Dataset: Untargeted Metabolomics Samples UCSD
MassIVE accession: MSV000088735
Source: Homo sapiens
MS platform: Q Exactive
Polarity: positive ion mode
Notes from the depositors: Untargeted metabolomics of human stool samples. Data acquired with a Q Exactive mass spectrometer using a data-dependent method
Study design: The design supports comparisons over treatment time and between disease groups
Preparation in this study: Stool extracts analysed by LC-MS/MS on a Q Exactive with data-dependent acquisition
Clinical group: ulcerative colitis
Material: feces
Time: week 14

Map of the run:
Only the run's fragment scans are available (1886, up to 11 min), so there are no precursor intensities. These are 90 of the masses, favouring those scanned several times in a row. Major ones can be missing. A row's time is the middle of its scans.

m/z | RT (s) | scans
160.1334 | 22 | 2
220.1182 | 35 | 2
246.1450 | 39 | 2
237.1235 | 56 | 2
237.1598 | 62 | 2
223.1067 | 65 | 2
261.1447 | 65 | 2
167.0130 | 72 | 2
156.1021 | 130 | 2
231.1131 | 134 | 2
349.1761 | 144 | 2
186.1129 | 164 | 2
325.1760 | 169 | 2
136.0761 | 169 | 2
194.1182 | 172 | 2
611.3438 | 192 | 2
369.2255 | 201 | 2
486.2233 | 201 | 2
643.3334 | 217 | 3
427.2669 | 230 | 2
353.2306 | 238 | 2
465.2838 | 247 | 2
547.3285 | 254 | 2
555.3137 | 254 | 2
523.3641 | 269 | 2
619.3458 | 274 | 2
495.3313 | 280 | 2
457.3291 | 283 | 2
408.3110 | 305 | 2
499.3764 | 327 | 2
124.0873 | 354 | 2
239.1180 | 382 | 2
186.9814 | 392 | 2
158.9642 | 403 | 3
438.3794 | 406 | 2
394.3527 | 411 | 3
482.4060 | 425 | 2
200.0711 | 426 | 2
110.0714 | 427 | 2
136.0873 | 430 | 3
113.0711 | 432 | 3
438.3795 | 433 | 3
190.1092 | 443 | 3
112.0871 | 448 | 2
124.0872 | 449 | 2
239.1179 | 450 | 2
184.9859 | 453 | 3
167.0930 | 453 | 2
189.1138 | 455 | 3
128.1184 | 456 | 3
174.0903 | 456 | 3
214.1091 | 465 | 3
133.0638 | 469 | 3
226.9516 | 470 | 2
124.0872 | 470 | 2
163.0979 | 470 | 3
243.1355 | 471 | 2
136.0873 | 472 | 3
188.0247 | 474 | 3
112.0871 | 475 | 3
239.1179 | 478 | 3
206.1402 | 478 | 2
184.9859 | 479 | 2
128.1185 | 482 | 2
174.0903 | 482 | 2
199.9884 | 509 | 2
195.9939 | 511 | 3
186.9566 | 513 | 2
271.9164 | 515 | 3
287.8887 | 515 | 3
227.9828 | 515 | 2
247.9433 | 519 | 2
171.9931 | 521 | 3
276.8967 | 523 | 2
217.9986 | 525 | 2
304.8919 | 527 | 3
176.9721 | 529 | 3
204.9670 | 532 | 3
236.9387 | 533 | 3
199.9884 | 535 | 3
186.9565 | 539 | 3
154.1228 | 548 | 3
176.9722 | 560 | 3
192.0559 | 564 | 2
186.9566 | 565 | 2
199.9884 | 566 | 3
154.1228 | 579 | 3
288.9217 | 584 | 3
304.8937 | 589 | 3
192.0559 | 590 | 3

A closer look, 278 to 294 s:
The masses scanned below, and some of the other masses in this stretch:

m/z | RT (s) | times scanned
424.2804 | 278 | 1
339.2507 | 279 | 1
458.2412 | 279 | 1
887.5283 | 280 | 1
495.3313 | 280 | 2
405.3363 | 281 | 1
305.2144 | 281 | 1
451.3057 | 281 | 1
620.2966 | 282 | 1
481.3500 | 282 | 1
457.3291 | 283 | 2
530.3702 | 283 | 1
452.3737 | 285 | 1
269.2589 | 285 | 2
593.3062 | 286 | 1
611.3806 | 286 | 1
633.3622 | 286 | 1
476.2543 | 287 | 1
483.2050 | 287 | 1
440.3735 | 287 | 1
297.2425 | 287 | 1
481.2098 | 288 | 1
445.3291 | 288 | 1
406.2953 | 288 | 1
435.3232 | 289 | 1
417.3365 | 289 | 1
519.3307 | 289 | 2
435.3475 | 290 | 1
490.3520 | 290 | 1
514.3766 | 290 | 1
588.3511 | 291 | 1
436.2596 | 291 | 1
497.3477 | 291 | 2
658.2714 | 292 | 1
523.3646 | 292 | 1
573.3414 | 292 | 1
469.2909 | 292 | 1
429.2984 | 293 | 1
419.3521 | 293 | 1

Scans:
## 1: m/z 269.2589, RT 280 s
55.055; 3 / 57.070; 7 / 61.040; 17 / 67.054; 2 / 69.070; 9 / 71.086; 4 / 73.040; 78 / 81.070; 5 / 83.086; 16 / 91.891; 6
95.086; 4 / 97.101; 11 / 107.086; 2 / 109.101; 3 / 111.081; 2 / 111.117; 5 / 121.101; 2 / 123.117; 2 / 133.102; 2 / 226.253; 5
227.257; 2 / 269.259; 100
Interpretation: Ion C16H33N2O+, likely [M+H]+ of C16H32N2O; structure open. (p = 0.80).
Peaks: 55.055 = C4H7+; 57.070 = C4H9+; 69.070 = C5H9+; 71.086 = C5H11+; 73.040 = C2H5N2O+; 81.070 = C6H9+; 83.086 = C6H11+; 95.086 = C7H11+; 97.101 = C7H13+; 111.117 = C8H15+; 226.253 = C15H32N+ (HNCO lost); 269.259 = C16H33N2O+ precursor

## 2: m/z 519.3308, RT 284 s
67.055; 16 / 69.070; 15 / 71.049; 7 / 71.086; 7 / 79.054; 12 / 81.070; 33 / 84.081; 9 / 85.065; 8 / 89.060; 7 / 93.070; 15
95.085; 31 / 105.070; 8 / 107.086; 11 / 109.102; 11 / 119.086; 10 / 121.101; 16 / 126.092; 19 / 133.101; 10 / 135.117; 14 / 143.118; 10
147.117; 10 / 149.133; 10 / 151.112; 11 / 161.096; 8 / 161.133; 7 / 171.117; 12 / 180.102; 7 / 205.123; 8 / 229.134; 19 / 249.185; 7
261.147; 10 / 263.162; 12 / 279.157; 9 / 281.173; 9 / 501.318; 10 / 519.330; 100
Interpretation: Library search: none. No confident formula. Low-mass fragments fit 171.117 C13H15+, 161.133 C12H17+, 151.112 C10H15O+, 149.133 C11H17+, 147.117 C11H15+, 143.118 C7H15N2O+, 135.117 C10H15+, 133.101 C10H13+, 126.092 C7H12NO+, 121.101 C9H13+, 119.086 C9H11+, 109.102 C8H13+, 107.086 C8H11+, 105.070 C8H9+, 95.085 C7H11+, 93.070 C7H9+, 89.060 C4H9O2+, 85.065 C5H9O+, 84.081 C5H10N+, 81.070 C6H9+, 79.054 C6H7+, 71.086 C5H11+, 71.049 C4H7O+, 69.070 C5H9+, 67.055 C5H7+.

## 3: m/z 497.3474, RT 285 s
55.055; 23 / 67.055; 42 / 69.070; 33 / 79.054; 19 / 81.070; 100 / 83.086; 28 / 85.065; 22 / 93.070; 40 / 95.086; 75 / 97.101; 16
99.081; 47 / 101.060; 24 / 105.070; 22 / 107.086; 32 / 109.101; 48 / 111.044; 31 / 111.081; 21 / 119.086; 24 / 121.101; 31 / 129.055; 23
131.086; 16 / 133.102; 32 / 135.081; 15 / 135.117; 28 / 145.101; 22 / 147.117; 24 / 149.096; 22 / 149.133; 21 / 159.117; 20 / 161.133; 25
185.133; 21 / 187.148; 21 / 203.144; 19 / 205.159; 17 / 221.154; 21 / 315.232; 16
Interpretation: Ion C28H49O7+, likely [M+H]+ of C28H48O7; structure open. This scan alone may not settle the call. (p = 0.73).
Peaks: 55.055 = C4H7+; 67.055 = C5H7+; 69.070 = C5H9+; 79.054 = C6H7+; 81.070 = C6H9+; 83.086 = C6H11+; 85.065 = C5H9O+; 93.070 = C7H9+; 95.086 = C7H11+; 97.101 = C7H13+; 99.081 = C6H11O+; 101.060 = C5H9O2+; 105.070 = C8H9+; 107.086 = C8H11+; 109.101 = C8H13+; 111.044 = C6H7O2+; 111.081 = C7H11O+; 119.086 = C9H11+; 121.101 = C9H13+; 129.055 = C6H9O3+; 131.086 = C10H11+; 133.102 = C10H13+; 135.081 = C9H11O+; 135.117 = C10H15+; 145.101 = C11H13+; 147.117 = C11H15+; 149.096 = C10H13O+; 149.133 = C11H17+; 159.117 = C12H15+; 161.133 = C12H17+; 185.133 = C14H17+; 187.148 = C14H19+; 203.144 = C14H19O+; 205.159 = C14H21O+; 221.154 = C14H21O2+

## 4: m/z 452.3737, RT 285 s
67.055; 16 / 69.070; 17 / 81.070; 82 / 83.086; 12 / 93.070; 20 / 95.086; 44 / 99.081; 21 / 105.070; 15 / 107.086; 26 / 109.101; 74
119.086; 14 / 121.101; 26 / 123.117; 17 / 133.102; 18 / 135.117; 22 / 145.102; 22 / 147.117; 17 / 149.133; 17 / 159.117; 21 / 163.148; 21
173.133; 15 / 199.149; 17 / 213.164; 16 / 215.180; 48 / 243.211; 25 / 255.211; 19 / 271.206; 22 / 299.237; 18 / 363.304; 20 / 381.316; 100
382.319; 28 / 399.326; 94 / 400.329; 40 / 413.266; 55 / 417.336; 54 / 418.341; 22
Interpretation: Ion C27H50NO4+, likely [M+NH4]+ of C27H46O4; structure open. (p = 0.95).
Peaks: 67.055 = C5H7+; 69.070 = C5H9+; 81.070 = C6H9+; 83.086 = C6H11+; 93.070 = C7H9+; 95.086 = C7H11+; 99.081 = C6H11O+; 105.070 = C8H9+; 107.086 = C8H11+; 109.101 = C8H13+; 119.086 = C9H11+; 121.101 = C9H13+; 123.117 = C9H15+; 133.102 = C10H13+; 135.117 = C10H15+; 145.102 = C11H13+; 147.117 = C11H15+; 149.133 = C11H17+; 159.117 = C12H15+; 163.148 = C12H19+; 173.133 = C13H17+; 199.149 = C15H19+; 213.164 = C16H21+; 215.180 = C16H23+; 243.211 = C18H27+; 363.304 = C27H39+; 381.316 = C27H41O+; 399.326 = C27H43O2+ (2 H2O + NH3 lost); 417.336 = C27H45O3+ (H2O + NH3 lost)
Ranked candidates for C27H46O4 [M+NH4]+: 3alpha,7alpha,12alpha-trihydroxy-5beta-cholestan-26-al, CC(C=O)CCCC(C)C1CCC2C3C(O)CC4CC(O)CCC4(C)C3CC(O)C12C: 0.12; 5-Cholestene-3beta,7alpha,12alpha,25-tetrol, CC(CCCC(C)(C)O)C1CCC2C3C(O)C=C4CC(O)CCC4(C)C3CC(O)C12C: 0.04; CC(CCC(O)C(C)(C)O)C1CCC2C3C(O)CC4CC(=O)CCC4(C)C3CCC12C: 0.03; something else: 0.81

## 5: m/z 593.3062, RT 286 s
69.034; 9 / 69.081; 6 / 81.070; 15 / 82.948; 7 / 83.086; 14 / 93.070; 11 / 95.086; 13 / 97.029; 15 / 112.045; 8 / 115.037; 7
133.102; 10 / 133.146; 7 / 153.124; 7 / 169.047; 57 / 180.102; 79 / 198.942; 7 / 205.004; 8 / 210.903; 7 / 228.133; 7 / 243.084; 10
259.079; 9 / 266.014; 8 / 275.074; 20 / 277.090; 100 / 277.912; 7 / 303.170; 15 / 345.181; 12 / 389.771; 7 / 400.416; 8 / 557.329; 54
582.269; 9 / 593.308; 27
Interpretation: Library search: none. No confident formula. Precursor loses HCl to 557.329. Low-mass fragments fit 133.102 C10H13+, 97.029 C5H5O2+, 95.086 C7H11+, 93.070 C7H9+, 83.086 C6H11+, 81.070 C6H9+, 69.034 C4H5O+.

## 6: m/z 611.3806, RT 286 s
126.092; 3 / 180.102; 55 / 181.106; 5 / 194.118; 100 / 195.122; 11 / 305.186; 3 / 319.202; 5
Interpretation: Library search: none. Formula candidates: C34H51N4O6+ 0.22.

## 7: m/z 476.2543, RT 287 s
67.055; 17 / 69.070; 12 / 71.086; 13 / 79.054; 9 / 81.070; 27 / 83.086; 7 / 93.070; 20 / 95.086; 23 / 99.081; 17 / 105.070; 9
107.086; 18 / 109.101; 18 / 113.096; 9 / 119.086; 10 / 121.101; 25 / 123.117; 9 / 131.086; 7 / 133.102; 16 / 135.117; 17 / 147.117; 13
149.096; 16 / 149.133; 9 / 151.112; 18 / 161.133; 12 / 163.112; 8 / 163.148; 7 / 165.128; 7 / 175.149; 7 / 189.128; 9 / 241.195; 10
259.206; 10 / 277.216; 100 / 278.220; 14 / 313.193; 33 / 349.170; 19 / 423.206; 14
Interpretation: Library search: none. No confident formula. Low-mass fragments fit 165.128 C11H17O+, 163.148 C12H19+, 163.112 C11H15O+, 161.133 C12H17+, 151.112 C10H15O+, 149.133 C11H17+, 149.096 C10H13O+, 147.117 C11H15+, 135.117 C10H15+, 133.102 C10H13+, 131.086 C10H11+, 123.117 C9H15+, 121.101 C9H13+, 119.086 C9H11+, 113.096 C7H13O+, 109.101 C8H13+, 107.086 C8H11+, 105.070 C8H9+, 99.081 C6H11O+, 95.086 C7H11+, 93.070 C7H9+, 83.086 C6H11+, 81.070 C6H9+, 79.054 C6H7+, 71.086 C5H11+, 69.070 C5H9+, 67.055 C5H7+.

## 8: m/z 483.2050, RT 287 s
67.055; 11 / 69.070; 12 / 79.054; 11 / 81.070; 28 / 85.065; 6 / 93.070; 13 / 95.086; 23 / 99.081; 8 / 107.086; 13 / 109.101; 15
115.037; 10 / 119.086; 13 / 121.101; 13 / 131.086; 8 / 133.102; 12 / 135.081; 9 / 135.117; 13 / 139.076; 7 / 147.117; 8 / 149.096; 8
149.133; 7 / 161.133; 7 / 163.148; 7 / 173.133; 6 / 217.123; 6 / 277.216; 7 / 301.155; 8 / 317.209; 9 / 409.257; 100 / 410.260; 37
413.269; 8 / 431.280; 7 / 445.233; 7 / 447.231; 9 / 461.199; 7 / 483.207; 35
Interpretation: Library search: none. No confident formula. Low-mass fragments fit 173.133 C13H17+, 163.148 C12H19+, 161.133 C12H17+, 149.133 C11H17+, 149.096 C10H13O+, 147.117 C11H15+, 139.076 C8H11O2+, 135.117 C10H15+, 135.081 C9H11O+, 133.102 C10H13+, 131.086 C10H11+, 121.101 C9H13+, 119.086 C9H11+, 109.101 C8H13+, 107.086 C8H11+, 99.081 C6H11O+, 95.086 C7H11+, 93.070 C7H9+, 85.065 C5H9O+, 81.070 C6H9+, 79.054 C6H7+, 69.070 C5H9+, 67.055 C5H7+.

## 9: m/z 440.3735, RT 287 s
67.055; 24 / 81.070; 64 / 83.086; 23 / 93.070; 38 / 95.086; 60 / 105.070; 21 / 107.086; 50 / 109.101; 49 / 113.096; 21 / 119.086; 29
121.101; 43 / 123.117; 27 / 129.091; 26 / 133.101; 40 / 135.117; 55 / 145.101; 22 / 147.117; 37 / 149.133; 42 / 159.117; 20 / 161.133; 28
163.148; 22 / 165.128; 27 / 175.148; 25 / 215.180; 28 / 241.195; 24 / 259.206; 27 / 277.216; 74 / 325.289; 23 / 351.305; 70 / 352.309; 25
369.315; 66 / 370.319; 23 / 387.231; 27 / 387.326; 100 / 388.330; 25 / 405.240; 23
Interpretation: Tentative composition C26H50NO4+. (p = 0.83).
Peaks: 67.055 = C5H7+; 81.070 = C6H9+; 83.086 = C6H11+; 93.070 = C7H9+; 95.086 = C7H11+; 105.070 = C8H9+; 107.086 = C8H11+; 109.101 = C8H13+; 113.096 = C7H13O+; 119.086 = C9H11+; 121.101 = C9H13+; 123.117 = C9H15+; 129.091 = C7H13O2+; 133.101 = C10H13+; 135.117 = C10H15+; 145.101 = C11H13+; 147.117 = C11H15+; 149.133 = C11H17+; 159.117 = C12H15+; 161.133 = C12H17+; 163.148 = C12H19+; 165.128 = C11H17O+; 175.148 = C13H19+; 215.180 = C16H23+; 241.195 = C18H25+; 325.289 = C24H37+; 351.305 = C26H39+; 369.315 = C26H41O+; 387.326 = C26H43O2+ (2 H2O + NH3 lost)
Ranked candidates for C26H46O4 [M+NH4]+: CCC1C(O)C2C3CCC(C(C)CCCO)C3(C)CC(O)C2C2(C)CCC(O)CC12: 0.06; CCC1C(C)CC(O)CCCC2CCC3(C)C(C(C)CCC(=O)O)CCC3C2C1O: 0.05; CC(CCC(C)(C)O)C1CCC2C3C(O)CC4CC(O)CCC4(C)C3CC(O)C12C: 0.04; something else: 0.85

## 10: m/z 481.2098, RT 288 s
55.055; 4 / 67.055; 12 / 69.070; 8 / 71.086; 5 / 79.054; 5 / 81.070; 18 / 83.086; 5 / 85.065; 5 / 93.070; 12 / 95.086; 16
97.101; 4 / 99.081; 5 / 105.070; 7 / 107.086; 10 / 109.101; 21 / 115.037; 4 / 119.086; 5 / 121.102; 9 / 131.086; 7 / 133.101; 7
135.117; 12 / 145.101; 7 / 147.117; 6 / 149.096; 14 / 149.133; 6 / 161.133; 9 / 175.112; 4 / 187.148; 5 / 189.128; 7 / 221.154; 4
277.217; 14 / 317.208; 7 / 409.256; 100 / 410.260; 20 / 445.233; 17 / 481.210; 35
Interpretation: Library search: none. No confident formula. Precursor loses HCl to 445.233. Low-mass fragments fit 161.133 C12H17+, 149.133 C11H17+, 149.096 C10H13O+, 147.117 C11H15+, 145.101 C11H13+, 135.117 C10H15+, 133.101 C10H13+, 131.086 C10H11+, 121.102 C9H13+, 119.086 C9H11+, 109.101 C8H13+, 107.086 C8H11+, 105.070 C8H9+, 99.081 C6H11O+, 95.086 C7H11+, 93.070 C7H9+, 85.065 C5H9O+, 83.086 C6H11+, 81.070 C6H9+, 71.086 C5H11+, 69.070 C5H9+, 67.055 C5H7+.

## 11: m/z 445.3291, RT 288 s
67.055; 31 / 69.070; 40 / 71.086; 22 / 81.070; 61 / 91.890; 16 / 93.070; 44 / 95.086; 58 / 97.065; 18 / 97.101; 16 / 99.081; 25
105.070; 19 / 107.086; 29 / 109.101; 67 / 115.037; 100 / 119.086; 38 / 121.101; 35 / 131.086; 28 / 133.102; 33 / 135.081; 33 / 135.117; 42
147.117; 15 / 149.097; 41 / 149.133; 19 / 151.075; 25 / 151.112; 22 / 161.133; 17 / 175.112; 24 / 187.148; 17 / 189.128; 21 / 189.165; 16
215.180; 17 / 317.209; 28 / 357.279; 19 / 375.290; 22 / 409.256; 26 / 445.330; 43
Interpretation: Tentative composition C26H46NaO4+. Another ion of the same compound would help confirm this. (p = 0.81).
Peaks: 67.055 = C5H7+; 69.070 = C5H9+; 71.086 = C5H11+; 81.070 = C6H9+; 93.070 = C7H9+; 95.086 = C7H11+; 97.065 = C6H9O+; 97.101 = C7H13+; 99.081 = C6H11O+; 105.070 = C8H9+; 107.086 = C8H11+; 109.101 = C8H13+; 115.037 = C3H8NaO3+; 119.086 = C9H11+; 121.101 = C9H13+; 131.086 = C10H11+; 133.102 = C10H13+; 135.081 = C9H11O+; 135.117 = C10H15+; 147.117 = C11H15+; 149.097 = C10H13O+; 149.133 = C11H17+; 151.075 = C9H11O2+; 151.112 = C10H15O+; 161.133 = C12H17+; 175.112 = C12H15O+; 187.148 = C14H19+; 189.128 = C13H17O+; 189.165 = C14H21+; 215.180 = C16H23+; 317.209 = C18H30NaO3+; 357.279 = C24H37O2+; 375.290 = C24H39O3+; 445.330 = C26H46NaO4+ precursor

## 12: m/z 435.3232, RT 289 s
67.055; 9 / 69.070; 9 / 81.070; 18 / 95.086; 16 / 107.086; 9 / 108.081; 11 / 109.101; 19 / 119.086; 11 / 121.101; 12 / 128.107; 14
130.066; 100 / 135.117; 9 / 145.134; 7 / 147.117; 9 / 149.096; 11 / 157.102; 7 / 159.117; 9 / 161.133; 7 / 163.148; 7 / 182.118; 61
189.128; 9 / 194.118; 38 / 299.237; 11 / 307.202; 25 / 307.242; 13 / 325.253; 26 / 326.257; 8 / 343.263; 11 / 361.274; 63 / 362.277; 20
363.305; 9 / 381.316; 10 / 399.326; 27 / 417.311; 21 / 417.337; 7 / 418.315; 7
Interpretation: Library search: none. Formula candidates: C25H43N2O4+ 0.71. If right, neutral C25H42N2O4, [M+H]+. Under C25H43N2O4+: fragment formulas: 417.311 C25H41N2O3+, 361.274 C23H37O3+, 343.263 C23H35O2+, 325.253 C23H33O+, 307.242 C23H31+, 307.202 C17H27N2O3+, 299.237 C21H31O+, 194.118 C11H16NO2+, 189.128 C13H17O+, 182.118 C10H16NO2+, 163.148 C12H19+, 161.133 C12H17+, 159.117 C12H15+, 157.102 C12H13+, 149.096 C10H13O+, 147.117 C11H15+, 145.134 C7H17N2O+, 135.117 C10H15+, 130.066 C9H8N+, 128.107 C7H14NO+, 121.101 C9H13+, 119.086 C9H11+, 109.101 C8H13+, 108.081 C7H10N+, 107.086 C8H11+, 95.086 C7H11+, 81.070 C6H9+, 69.070 C5H9+, 67.055 C5H7+.

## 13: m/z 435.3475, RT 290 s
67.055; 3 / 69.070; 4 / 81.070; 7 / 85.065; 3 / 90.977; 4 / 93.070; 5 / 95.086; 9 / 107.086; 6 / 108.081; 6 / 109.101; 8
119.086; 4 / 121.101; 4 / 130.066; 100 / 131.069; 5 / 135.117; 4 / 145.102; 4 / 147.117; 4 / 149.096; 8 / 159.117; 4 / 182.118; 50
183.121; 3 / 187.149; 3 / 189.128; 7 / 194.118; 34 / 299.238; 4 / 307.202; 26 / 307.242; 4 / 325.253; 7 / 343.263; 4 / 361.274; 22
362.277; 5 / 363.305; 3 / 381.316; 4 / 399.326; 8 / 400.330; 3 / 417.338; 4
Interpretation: Tentative composition C27H47O4+. Another ion of the same compound would help confirm this. Much of the strong signal is not assigned to this ion.

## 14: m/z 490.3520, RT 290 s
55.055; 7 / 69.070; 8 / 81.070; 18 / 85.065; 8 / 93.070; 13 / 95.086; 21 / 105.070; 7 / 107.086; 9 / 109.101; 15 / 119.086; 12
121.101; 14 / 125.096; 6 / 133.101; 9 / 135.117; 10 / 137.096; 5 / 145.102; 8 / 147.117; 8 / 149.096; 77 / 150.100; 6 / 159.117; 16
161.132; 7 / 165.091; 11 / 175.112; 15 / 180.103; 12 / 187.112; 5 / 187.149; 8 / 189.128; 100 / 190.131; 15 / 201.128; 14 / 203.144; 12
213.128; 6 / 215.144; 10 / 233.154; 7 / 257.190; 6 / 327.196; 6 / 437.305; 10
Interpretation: Tentatively the lipid CAR 22:5;O (C29H47NO5, [M+H]+). This scan alone may not settle the call. (p = 0.55).
Peaks: 55.055 = C4H7+; 69.070 = C5H9+; 81.070 = C6H9+; 85.065 = C5H9O+; 93.070 = C7H9+; 95.086 = C7H11+; 105.070 = C8H9+; 107.086 = C8H11+; 109.101 = C8H13+; 119.086 = C9H11+; 121.101 = C9H13+; 125.096 = C8H13O+; 133.101 = C10H13+; 135.117 = C10H15+; 137.096 = C9H13O+; 145.102 = C11H13+; 147.117 = C11H15+; 149.096 = C10H13O+; 159.117 = C12H15+; 161.132 = C12H17+; 165.091 = C10H13O2+; 175.112 = C12H15O+; 180.103 = C10H14NO2+; 187.112 = C13H15O+; 187.149 = C14H19+; 189.128 = C13H17O+; 201.128 = C14H17O+; 203.144 = C14H19O+; 213.128 = C15H17O+; 215.144 = C15H19O+; 233.154 = C15H21O2+; 257.190 = C18H25O+; 437.305 = C29H41O3+ (2 H2O + NH3 lost)

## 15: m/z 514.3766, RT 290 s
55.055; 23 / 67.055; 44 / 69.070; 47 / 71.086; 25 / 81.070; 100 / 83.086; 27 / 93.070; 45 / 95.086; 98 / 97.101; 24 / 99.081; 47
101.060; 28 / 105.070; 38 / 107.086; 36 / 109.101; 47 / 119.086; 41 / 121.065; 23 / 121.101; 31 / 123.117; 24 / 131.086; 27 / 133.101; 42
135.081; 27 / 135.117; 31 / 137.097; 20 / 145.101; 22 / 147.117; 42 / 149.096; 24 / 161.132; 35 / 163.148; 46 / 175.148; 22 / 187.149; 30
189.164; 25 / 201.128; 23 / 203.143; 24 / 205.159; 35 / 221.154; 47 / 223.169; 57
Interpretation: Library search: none. No confident formula. Low-mass fragments fit 163.148 C12H19+, 161.132 C12H17+, 149.096 C10H13O+, 147.117 C11H15+, 145.101 C11H13+, 137.097 C9H13O+, 135.117 C10H15+, 135.081 C9H11O+, 133.101 C10H13+, 131.086 C10H11+, 123.117 C9H15+, 121.101 C9H13+, 121.065 C8H9O+, 119.086 C9H11+, 109.101 C8H13+, 107.086 C8H11+, 105.070 C8H9+, 101.060 C5H9O2+, 99.081 C6H11O+, 97.101 C7H13+, 95.086 C7H11+, 93.070 C7H9+, 83.086 C6H11+, 81.070 C6H9+, 71.086 C5H11+, 69.070 C5H9+, 67.055 C5H7+, 55.055 C4H7+.

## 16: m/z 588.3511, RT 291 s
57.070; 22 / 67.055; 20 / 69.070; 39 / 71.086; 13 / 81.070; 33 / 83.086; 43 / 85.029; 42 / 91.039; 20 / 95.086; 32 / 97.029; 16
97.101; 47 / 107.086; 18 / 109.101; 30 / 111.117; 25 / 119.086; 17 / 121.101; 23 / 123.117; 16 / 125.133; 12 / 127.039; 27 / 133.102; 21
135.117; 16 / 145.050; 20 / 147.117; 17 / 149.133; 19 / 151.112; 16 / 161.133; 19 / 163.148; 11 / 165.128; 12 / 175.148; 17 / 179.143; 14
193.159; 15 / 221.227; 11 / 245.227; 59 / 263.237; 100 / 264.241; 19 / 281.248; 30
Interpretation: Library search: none. Formula candidates: C26H55NO11P+ 0.62; C31H51NNaO8+ 0.10. If right, neutral C26H54NO11P, [M+H]+. Under C26H55NO11P+: peaks explained: 281.248 C18H33O2+, 263.237 C18H31O+, 245.227 C18H29+, 221.227 C16H29+, 193.159 C13H21O+, 179.143 C12H19O+, 175.148 C13H19+, 165.128 C11H17O+, 163.148 C12H19+, 161.133 C12H17+, 151.112 C10H15O+, 149.133 C11H17+, 147.117 C11H15+, 145.050 C6H9O4+, 135.117 C10H15+, 133.102 C10H13+, 127.039 C6H7O3+, 125.133 C9H17+, 123.117 C9H15+, 121.101 C9H13+, 119.086 C9H11+, 111.117 C8H15+, 109.101 C8H13+, 107.086 C8H11+, 97.101 C7H13+, 97.029 C5H5O2+, 95.086 C7H11+, 91.039 C3H7O3+, 85.029 C4H5O2+, 83.086 C6H11+, 81.070 C6H9+, 71.086 C5H11+, 69.070 C5H9+, 67.055 C5H7+, 57.070 C4H9+.

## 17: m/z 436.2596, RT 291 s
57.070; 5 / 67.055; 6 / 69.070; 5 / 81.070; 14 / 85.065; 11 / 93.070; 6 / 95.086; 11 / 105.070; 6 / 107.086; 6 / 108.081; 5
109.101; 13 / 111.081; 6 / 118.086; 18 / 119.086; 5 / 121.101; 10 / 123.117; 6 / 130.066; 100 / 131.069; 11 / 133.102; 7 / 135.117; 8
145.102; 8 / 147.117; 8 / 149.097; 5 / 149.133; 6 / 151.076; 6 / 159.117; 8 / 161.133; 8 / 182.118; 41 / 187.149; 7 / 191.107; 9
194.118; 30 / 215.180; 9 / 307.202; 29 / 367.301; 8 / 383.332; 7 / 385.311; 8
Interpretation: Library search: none. Formula candidates: C26H34N3O3+ 0.75. If right, neutral C26H33N3O3, [M+H]+. Under C26H34N3O3+: fragment formulas: 307.202 C17H27N2O3+, 215.180 C16H23+, 194.118 C11H16NO2+, 191.107 C12H15O2+, 187.149 C14H19+, 182.118 C10H16NO2+, 161.133 C12H17+, 159.117 C12H15+, 151.076 C9H11O2+, 149.133 C11H17+, 149.097 C10H13O+, 147.117 C11H15+, 145.102 C11H13+, 135.117 C10H15+, 133.102 C10H13+, 130.066 C9H8N+, 123.117 C9H15+, 121.101 C9H13+, 119.086 C9H11+, 118.086 C5H12NO2+, 111.081 C7H11O+, 109.101 C8H13+, 108.081 C7H10N+, 107.086 C8H11+, 105.070 C8H9+, 95.086 C7H11+, 93.070 C7H9+, 85.065 C5H9O+, 81.070 C6H9+, 69.070 C5H9+, 67.055 C5H7+, 57.070 C4H9+.

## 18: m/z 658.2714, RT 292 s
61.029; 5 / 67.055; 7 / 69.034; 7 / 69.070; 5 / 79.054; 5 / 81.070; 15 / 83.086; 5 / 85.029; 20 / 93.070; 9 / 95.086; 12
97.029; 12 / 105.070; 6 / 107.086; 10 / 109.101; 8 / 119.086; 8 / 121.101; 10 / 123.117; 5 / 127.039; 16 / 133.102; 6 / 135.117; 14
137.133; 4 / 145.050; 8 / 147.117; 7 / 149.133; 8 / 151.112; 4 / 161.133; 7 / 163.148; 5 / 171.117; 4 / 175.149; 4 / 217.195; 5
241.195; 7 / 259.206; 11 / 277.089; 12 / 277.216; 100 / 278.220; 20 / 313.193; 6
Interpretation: Tentative composition C30H44NO15+. (p = 0.58).
Peaks: 61.029 = C2H5O2+; 67.055 = C5H7+; 69.034 = C4H5O+; 69.070 = C5H9+; 79.054 = C6H7+; 81.070 = C6H9+; 83.086 = C6H11+; 85.029 = C4H5O2+; 93.070 = C7H9+; 95.086 = C7H11+; 97.029 = C5H5O2+; 105.070 = C8H9+; 107.086 = C8H11+; 109.101 = C8H13+; 119.086 = C9H11+; 121.101 = C9H13+; 123.117 = C9H15+; 127.039 = C6H7O3+; 133.102 = C10H13+; 135.117 = C10H15+; 145.050 = C6H9O4+; 147.117 = C11H15+; 149.133 = C11H17+; 151.112 = C10H15O+; 161.133 = C12H17+; 163.148 = C12H19+; 175.149 = C13H19+; 217.195 = C16H25+; 241.195 = C18H25+; 259.206 = C18H27O+; 277.089 = C21H11N+•; 277.216 = C18H29O2+

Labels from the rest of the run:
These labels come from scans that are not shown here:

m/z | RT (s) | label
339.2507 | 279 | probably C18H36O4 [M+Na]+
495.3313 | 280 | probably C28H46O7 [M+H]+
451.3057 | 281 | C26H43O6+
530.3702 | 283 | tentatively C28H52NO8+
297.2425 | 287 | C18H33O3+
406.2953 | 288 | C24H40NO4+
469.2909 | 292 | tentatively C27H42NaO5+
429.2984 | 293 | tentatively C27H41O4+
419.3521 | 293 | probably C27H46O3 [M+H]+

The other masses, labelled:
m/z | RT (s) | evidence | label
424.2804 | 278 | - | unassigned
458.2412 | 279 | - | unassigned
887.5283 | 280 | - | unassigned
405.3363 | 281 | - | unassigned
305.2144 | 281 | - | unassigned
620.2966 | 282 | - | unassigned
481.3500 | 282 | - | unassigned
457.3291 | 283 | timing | probably [M+Na]+ of the molecule that gives 452.3737 (C27H46O4)
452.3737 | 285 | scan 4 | probably C27H46O4 [M+NH4]+
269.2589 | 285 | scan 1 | probably C16H32N2O [M+H]+
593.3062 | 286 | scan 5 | unassigned
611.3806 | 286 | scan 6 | unassigned
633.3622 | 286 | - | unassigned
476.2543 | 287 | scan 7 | unassigned
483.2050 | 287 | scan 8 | unassigned
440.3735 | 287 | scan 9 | tentatively C26H50NO4+
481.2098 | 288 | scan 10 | unassigned
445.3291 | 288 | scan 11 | tentatively C26H46NaO4+
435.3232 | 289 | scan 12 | unassigned
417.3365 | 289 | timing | probably [M+H-H2O]+ of the molecule that gives 452.3737 (C27H46O4)
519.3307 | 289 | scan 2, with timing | probably [M+Na]+ of the molecule that gives 497.3477 (C28H48O7)
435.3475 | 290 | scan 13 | tentatively C27H47O4+ (the spectrum may be mixed)
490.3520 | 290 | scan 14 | tentatively CAR 22:5;O, C29H47NO5 [M+H]+
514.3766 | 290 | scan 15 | unassigned
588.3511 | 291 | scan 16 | unassigned
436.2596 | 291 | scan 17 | unassigned
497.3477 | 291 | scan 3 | probably C28H48O7 [M+H]+
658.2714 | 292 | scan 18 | tentatively C30H44NO15+
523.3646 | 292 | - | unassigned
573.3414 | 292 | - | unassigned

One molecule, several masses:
- At 285 s, 3 masses probably come from one molecule, C27H46O4: 452.3737 [M+NH4]+, 457.3291 [M+Na]+ and 417.3365 [M+H-H2O]+.
- At 291 s, 2 masses probably come from one molecule, C28H48O7: 497.3477 [M+H]+ and 519.3307 [M+Na]+.